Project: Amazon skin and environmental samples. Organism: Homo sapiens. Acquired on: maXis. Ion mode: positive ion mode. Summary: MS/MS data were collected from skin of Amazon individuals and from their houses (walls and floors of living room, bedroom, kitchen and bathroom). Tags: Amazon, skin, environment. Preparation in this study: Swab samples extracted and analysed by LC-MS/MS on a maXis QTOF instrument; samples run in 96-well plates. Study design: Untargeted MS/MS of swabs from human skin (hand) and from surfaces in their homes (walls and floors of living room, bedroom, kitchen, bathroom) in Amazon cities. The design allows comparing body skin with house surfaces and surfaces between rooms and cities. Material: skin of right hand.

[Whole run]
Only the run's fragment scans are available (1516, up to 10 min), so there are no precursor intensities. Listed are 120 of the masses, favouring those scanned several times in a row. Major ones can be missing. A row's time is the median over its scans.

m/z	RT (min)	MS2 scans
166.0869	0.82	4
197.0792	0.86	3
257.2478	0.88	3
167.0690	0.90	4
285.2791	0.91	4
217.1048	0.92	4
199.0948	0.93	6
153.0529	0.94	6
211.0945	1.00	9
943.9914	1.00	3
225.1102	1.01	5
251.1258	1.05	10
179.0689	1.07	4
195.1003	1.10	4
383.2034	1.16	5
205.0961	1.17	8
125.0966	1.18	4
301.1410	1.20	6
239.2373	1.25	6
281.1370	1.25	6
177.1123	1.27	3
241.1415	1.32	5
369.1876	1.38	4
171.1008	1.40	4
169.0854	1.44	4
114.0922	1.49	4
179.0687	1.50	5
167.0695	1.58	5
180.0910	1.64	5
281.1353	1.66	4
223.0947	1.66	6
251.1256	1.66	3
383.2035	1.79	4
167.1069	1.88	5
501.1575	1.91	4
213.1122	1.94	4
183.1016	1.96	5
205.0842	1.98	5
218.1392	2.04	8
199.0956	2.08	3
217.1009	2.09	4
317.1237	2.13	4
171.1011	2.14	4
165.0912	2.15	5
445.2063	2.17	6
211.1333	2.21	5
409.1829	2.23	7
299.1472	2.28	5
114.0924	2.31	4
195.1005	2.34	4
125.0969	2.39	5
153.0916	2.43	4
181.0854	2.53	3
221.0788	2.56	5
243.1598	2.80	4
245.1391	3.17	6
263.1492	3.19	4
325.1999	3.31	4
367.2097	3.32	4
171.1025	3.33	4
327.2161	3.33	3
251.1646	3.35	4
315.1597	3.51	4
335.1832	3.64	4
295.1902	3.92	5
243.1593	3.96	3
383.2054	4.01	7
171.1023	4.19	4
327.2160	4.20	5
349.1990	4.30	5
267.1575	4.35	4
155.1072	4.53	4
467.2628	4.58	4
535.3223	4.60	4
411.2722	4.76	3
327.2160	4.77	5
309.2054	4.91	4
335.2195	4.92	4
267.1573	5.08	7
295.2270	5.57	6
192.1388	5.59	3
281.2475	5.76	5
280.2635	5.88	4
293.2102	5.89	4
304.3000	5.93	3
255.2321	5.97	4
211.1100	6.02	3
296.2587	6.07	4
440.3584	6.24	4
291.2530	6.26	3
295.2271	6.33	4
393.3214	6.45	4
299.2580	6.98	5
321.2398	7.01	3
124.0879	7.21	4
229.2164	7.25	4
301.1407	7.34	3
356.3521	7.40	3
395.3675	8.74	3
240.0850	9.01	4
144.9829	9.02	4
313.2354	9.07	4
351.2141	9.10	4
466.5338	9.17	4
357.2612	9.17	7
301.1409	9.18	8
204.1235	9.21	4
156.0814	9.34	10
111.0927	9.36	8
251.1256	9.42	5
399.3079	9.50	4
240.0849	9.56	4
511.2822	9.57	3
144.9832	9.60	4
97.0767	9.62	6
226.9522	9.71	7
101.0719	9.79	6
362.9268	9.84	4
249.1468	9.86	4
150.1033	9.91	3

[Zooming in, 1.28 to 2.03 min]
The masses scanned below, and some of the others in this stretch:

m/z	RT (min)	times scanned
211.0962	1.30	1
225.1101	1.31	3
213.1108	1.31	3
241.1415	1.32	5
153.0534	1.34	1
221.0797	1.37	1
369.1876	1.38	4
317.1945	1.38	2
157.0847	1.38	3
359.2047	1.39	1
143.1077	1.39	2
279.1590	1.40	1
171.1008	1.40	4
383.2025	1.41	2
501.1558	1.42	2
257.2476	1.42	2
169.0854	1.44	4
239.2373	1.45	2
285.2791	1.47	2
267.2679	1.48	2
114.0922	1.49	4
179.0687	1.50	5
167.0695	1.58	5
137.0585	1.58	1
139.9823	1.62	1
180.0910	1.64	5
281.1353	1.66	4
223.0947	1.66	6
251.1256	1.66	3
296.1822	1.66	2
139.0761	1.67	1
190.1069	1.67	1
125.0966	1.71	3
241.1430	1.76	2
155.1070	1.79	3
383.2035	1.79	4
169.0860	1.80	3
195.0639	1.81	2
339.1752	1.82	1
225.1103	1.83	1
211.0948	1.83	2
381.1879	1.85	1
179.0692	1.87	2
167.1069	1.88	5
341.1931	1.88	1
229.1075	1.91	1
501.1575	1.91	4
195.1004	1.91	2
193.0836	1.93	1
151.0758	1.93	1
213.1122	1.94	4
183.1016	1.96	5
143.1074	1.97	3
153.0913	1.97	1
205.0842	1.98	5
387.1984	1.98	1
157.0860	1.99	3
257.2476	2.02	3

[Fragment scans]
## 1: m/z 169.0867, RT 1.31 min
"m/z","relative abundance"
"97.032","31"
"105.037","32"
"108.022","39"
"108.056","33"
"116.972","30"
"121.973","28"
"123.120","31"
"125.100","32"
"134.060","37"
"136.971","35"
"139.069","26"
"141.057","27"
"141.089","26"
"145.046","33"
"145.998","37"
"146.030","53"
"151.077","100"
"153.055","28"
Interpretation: Mass differences fit H2O to 151.077. By mass alone: 153.055 C8H9O3+. Formula: undetermined. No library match.

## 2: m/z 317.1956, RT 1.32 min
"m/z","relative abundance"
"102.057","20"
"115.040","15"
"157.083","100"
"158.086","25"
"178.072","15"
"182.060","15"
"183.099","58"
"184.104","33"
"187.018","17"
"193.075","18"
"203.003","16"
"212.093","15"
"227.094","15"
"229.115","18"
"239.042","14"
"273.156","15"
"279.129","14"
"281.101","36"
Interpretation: Formula: undetermined. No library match.

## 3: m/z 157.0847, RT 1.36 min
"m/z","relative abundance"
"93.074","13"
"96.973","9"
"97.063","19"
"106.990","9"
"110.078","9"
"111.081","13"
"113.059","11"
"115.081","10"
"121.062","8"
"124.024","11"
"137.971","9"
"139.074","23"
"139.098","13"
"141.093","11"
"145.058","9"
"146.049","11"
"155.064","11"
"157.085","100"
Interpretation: Mass differences fit H2O to 139.074, C2H4O2 to 97.063. Formula: undetermined. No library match.

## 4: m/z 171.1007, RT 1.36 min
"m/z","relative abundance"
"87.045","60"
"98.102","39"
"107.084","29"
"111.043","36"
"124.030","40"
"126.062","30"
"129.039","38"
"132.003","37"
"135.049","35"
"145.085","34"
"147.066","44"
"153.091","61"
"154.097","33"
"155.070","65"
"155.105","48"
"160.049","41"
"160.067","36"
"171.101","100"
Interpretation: Mass differences fit CH2O2 + H2O to 107.084. Tentative composition C9H15O3+. This scan alone may not settle the call. Much of the strong signal is not assigned to this ion.

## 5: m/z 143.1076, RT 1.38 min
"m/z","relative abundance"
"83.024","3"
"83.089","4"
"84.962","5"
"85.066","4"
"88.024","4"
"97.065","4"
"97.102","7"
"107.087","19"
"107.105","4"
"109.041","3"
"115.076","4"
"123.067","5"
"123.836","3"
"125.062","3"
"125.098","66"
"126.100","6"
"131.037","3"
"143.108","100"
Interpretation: Mass differences fit H2O to 125.098, 2 H2O to 107.087, CH2O2 to 97.102. The ion is C8H15O2+. This scan alone may not settle the call.

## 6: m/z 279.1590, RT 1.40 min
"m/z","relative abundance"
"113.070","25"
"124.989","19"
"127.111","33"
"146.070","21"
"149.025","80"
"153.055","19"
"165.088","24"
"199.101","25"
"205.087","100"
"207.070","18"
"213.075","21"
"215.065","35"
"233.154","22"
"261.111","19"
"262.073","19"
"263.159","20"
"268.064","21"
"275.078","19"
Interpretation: Mass differences fit CH2O2 to 233.154. Assigned product ions: 233.154 C15H21O2+, 205.087 C12H13O3+, 127.111 C8H15O+. Likely formula C16H22O4 ([M+H]+, ion C16H23O4+). Much of the strong signal is not assigned to this ion.

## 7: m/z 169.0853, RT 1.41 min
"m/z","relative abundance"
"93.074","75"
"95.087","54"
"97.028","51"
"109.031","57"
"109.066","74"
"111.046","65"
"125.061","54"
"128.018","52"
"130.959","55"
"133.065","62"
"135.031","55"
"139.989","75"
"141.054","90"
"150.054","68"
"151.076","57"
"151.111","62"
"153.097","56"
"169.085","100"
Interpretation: Mass differences fit H2O to 151.076, C2H4 to 141.054. Fragments: 151.076 C9H11O2+, 141.054 C7H9O3+, 133.065 C9H9O+, 97.028 C5H5O2+. Tentative composition C9H13O3+. Much of the strong signal is not assigned to this ion.

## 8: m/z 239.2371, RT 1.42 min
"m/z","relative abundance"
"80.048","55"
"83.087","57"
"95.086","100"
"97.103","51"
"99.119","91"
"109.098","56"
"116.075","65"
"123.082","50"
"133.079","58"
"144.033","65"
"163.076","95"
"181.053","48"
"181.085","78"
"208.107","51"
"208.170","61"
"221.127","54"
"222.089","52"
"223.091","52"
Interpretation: Tentative composition C16H31O+. Much of the strong signal is not assigned to this ion.

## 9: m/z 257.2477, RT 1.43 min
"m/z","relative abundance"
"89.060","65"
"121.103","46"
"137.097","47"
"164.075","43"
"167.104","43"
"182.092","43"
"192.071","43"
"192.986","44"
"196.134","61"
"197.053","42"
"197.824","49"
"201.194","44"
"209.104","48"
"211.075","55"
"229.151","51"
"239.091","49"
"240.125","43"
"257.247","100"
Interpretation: Tentative composition C16H33O2+. Much of the strong signal is not assigned to this ion.

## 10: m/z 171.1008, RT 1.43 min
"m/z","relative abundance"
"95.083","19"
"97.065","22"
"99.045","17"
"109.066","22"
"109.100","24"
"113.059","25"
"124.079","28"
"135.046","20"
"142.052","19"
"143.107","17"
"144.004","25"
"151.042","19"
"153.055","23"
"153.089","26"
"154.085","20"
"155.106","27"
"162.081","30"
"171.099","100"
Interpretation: Mass differences fit H2O to 153.089, CO to 143.107. By mass alone: 109.066 C7H9O+, 99.045 C5H7O2+. Formula: undetermined. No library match.

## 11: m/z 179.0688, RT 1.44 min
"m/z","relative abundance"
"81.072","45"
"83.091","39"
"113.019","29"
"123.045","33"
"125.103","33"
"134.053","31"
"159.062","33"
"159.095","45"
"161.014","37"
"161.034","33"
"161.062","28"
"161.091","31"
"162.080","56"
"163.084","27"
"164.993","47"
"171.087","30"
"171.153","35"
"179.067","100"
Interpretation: Tentative composition C8H12NaO3+. This ion alone may not settle the call. Much of the strong signal is not assigned to this ion.

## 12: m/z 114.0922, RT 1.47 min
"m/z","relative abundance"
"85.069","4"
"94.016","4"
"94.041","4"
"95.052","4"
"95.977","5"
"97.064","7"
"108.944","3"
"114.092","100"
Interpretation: The ion is C6H12NO+.

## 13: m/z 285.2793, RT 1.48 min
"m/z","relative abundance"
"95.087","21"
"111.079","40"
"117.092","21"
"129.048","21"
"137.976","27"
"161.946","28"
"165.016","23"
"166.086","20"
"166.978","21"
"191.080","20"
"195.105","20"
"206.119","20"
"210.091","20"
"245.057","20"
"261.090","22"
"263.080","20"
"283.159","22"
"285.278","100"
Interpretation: Tentative composition C18H37O2+. Much of the strong signal is not assigned to this ion.

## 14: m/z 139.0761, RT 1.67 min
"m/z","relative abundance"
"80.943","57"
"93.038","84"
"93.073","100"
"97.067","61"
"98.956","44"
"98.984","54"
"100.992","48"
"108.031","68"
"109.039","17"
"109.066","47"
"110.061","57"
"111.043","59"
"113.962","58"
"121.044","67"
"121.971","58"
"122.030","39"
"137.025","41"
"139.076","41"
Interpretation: Mass differences fit CH2O to 109.066. Tentative composition C8H11O2+. Much of the strong signal is not assigned to this ion.

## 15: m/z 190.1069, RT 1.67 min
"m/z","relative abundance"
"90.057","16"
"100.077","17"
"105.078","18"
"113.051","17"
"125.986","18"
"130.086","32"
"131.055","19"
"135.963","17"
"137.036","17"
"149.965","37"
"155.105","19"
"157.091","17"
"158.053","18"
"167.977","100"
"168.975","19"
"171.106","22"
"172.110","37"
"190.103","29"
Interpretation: Mass differences fit C2H4O2 to 130.086. The ion is C8H16NO4+. This scan alone may not settle the call. Much of the strong signal is not assigned to this ion.

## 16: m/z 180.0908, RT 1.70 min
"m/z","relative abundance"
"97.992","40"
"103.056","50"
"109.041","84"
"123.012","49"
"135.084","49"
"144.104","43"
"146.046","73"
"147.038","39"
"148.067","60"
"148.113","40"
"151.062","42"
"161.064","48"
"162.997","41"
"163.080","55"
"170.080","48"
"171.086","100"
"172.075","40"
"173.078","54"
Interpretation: Formula: undetermined. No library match.

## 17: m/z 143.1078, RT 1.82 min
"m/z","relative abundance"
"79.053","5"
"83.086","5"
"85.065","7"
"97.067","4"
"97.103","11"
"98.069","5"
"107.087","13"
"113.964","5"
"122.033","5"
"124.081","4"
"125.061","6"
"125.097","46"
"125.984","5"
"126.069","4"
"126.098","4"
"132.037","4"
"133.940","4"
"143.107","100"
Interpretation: Mass differences fit H2O to 125.097, 2 H2O to 107.087, CH2O2 to 97.103, C2H4O2 to 83.086. Likely formula C8H14O2 ([M+H]+, ion C8H15O2+). This scan alone may not settle the call. Confidence 0.73.
Possible structures for C8H14O2 [M+H]+ (probability): CCCC1CCCC(=O)O1 0.25 | 4,6-dimethyloxepan-2-one, CC1COC(=O)CC(C)C1 0.11 | gamma-Octanolactone, CCCCC1CCC(=O)O1 0.07 | 7-ethyloxepan-2-one, CCC1CCCCC(=O)O1 0.05 | something else 0.52

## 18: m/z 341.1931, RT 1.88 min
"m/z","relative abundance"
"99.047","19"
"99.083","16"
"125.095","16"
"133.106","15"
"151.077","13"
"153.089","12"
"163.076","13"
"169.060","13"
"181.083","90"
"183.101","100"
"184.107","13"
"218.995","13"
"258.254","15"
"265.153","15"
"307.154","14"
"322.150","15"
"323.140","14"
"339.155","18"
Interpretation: Formula: undetermined. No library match.

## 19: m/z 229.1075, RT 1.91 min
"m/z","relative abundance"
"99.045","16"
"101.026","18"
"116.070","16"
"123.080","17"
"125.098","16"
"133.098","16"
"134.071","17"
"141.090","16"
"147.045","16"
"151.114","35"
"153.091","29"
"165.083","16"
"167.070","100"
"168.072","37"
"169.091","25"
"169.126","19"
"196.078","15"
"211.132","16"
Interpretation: Peaks explained: 167.070 C9H11O3+, 153.091 C9H13O2+, 123.080 C8H11O+, 99.045 C5H7O2+. Likely formula C11H16O5 ([M+H]+, ion C11H17O5+). Much of the strong signal is not assigned to this ion.

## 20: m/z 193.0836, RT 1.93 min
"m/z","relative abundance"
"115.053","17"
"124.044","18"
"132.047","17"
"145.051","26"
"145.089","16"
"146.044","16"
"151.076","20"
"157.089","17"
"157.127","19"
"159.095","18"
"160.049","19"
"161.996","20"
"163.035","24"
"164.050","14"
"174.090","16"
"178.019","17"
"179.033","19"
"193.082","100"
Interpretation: Mass differences fit H2S to 159.095. Formula: undetermined. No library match.

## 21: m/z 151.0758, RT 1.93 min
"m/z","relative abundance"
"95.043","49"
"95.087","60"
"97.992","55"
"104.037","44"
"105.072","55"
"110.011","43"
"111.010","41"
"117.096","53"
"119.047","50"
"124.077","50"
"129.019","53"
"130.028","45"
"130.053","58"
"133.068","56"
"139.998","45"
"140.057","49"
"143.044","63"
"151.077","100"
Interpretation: Formula: undetermined. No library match.

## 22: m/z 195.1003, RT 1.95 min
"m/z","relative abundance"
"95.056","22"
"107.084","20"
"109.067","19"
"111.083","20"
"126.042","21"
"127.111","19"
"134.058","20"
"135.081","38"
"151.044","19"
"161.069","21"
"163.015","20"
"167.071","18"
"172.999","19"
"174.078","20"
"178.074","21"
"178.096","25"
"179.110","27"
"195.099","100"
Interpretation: Tentative composition C9H16NaO3+. This scan alone may not settle the call. Much of the strong signal is not assigned to this ion.

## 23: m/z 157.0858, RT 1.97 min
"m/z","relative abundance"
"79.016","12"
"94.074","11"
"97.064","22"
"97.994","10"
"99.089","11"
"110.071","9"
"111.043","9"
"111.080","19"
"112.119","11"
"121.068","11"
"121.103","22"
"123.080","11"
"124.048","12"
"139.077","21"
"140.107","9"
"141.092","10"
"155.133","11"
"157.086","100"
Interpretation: Mass differences fit CH2O2 to 111.080, C2H6O to 111.043, C2H4O2 to 97.064. Fragment formulas: 111.080 C7H11O+, 111.043 C6H7O2+, 97.064 C6H9O+. Tentative composition C8H13O3+.

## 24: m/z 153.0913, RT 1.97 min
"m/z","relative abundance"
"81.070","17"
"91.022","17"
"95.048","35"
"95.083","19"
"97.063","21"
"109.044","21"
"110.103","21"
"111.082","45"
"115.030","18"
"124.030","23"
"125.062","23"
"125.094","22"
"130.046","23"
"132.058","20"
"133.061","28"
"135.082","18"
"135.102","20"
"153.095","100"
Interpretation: Mass differences fit H2O to 135.082, C2H2O to 111.082. By mass alone: 81.070 C6H9+. Formula: undetermined. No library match.

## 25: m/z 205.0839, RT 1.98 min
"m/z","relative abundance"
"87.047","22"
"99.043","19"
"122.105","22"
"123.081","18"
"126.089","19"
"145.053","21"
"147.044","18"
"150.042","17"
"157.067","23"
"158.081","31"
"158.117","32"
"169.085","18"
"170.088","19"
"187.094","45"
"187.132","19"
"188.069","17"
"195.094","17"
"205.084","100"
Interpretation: Fragments: 169.085 C9H13O3+, 123.081 C8H11O+, 99.043 C5H7O2+. Tentative composition C10H14NaO3+. Much of the strong signal is not assigned to this ion.

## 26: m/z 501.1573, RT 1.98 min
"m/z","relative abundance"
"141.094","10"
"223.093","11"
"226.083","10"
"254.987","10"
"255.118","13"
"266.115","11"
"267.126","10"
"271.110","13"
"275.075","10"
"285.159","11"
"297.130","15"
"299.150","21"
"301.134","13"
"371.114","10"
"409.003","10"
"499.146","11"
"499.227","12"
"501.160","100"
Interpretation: Tentative composition C20H30NaO13+. This spectrum alone may not be enough to confirm it.

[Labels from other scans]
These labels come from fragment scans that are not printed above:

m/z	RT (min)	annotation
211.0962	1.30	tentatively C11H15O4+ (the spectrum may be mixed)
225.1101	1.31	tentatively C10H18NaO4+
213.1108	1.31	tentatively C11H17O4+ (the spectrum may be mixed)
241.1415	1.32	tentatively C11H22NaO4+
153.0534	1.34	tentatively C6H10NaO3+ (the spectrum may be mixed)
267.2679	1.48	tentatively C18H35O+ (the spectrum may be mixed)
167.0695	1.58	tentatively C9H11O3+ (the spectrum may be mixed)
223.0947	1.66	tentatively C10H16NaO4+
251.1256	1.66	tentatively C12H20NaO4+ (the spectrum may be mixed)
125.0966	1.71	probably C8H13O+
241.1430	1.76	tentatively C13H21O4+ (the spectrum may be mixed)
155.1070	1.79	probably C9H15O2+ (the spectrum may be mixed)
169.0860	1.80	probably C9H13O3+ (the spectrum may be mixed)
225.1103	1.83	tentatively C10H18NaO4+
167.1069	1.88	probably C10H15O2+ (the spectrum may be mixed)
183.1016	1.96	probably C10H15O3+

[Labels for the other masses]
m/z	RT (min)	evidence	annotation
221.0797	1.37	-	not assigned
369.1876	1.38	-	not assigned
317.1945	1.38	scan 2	not assigned
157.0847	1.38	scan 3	not assigned
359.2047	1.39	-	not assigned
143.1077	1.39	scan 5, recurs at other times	probably C8H15O2+ (perhaps background, or a peak's tail)
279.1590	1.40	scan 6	probably C16H22O4 [M+H]+ (the spectrum may be mixed)
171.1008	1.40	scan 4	tentatively C9H15O3+ (the spectrum may be mixed)
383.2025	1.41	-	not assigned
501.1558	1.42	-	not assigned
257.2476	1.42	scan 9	tentatively C16H33O2+ (the spectrum may be mixed)
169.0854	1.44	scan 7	tentatively C9H13O3+ (the spectrum may be mixed)
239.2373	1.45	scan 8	tentatively C16H31O+ (the spectrum may be mixed)
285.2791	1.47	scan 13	tentatively C18H37O2+ (the spectrum may be mixed)
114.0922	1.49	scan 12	probably C6H12NO+
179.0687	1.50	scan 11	tentatively C8H12NaO3+ (the spectrum may be mixed)
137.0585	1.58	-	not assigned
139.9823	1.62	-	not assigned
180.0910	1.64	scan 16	not assigned
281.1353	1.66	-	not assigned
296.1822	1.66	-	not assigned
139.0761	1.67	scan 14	tentatively C8H11O2+ (the spectrum may be mixed)
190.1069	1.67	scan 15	probably C8H16NO4+ (the spectrum may be mixed)
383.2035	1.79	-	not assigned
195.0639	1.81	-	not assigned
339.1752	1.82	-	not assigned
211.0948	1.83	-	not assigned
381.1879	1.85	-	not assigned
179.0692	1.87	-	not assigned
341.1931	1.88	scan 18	not assigned
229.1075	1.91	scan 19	probably C11H16O5 [M+H]+ (the spectrum may be mixed)
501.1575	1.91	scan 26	tentatively C20H30NaO13+
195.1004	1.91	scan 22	tentatively C9H16NaO3+ (the spectrum may be mixed)
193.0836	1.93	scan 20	not assigned
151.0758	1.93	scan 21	not assigned
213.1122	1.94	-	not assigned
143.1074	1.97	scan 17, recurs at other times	probably C8H14O2 [M+H]+ (perhaps background, or a peak's tail)
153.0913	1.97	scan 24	not assigned
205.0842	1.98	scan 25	tentatively C10H14NaO3+ (the spectrum may be mixed)
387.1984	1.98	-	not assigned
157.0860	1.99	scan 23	tentatively C8H13O3+
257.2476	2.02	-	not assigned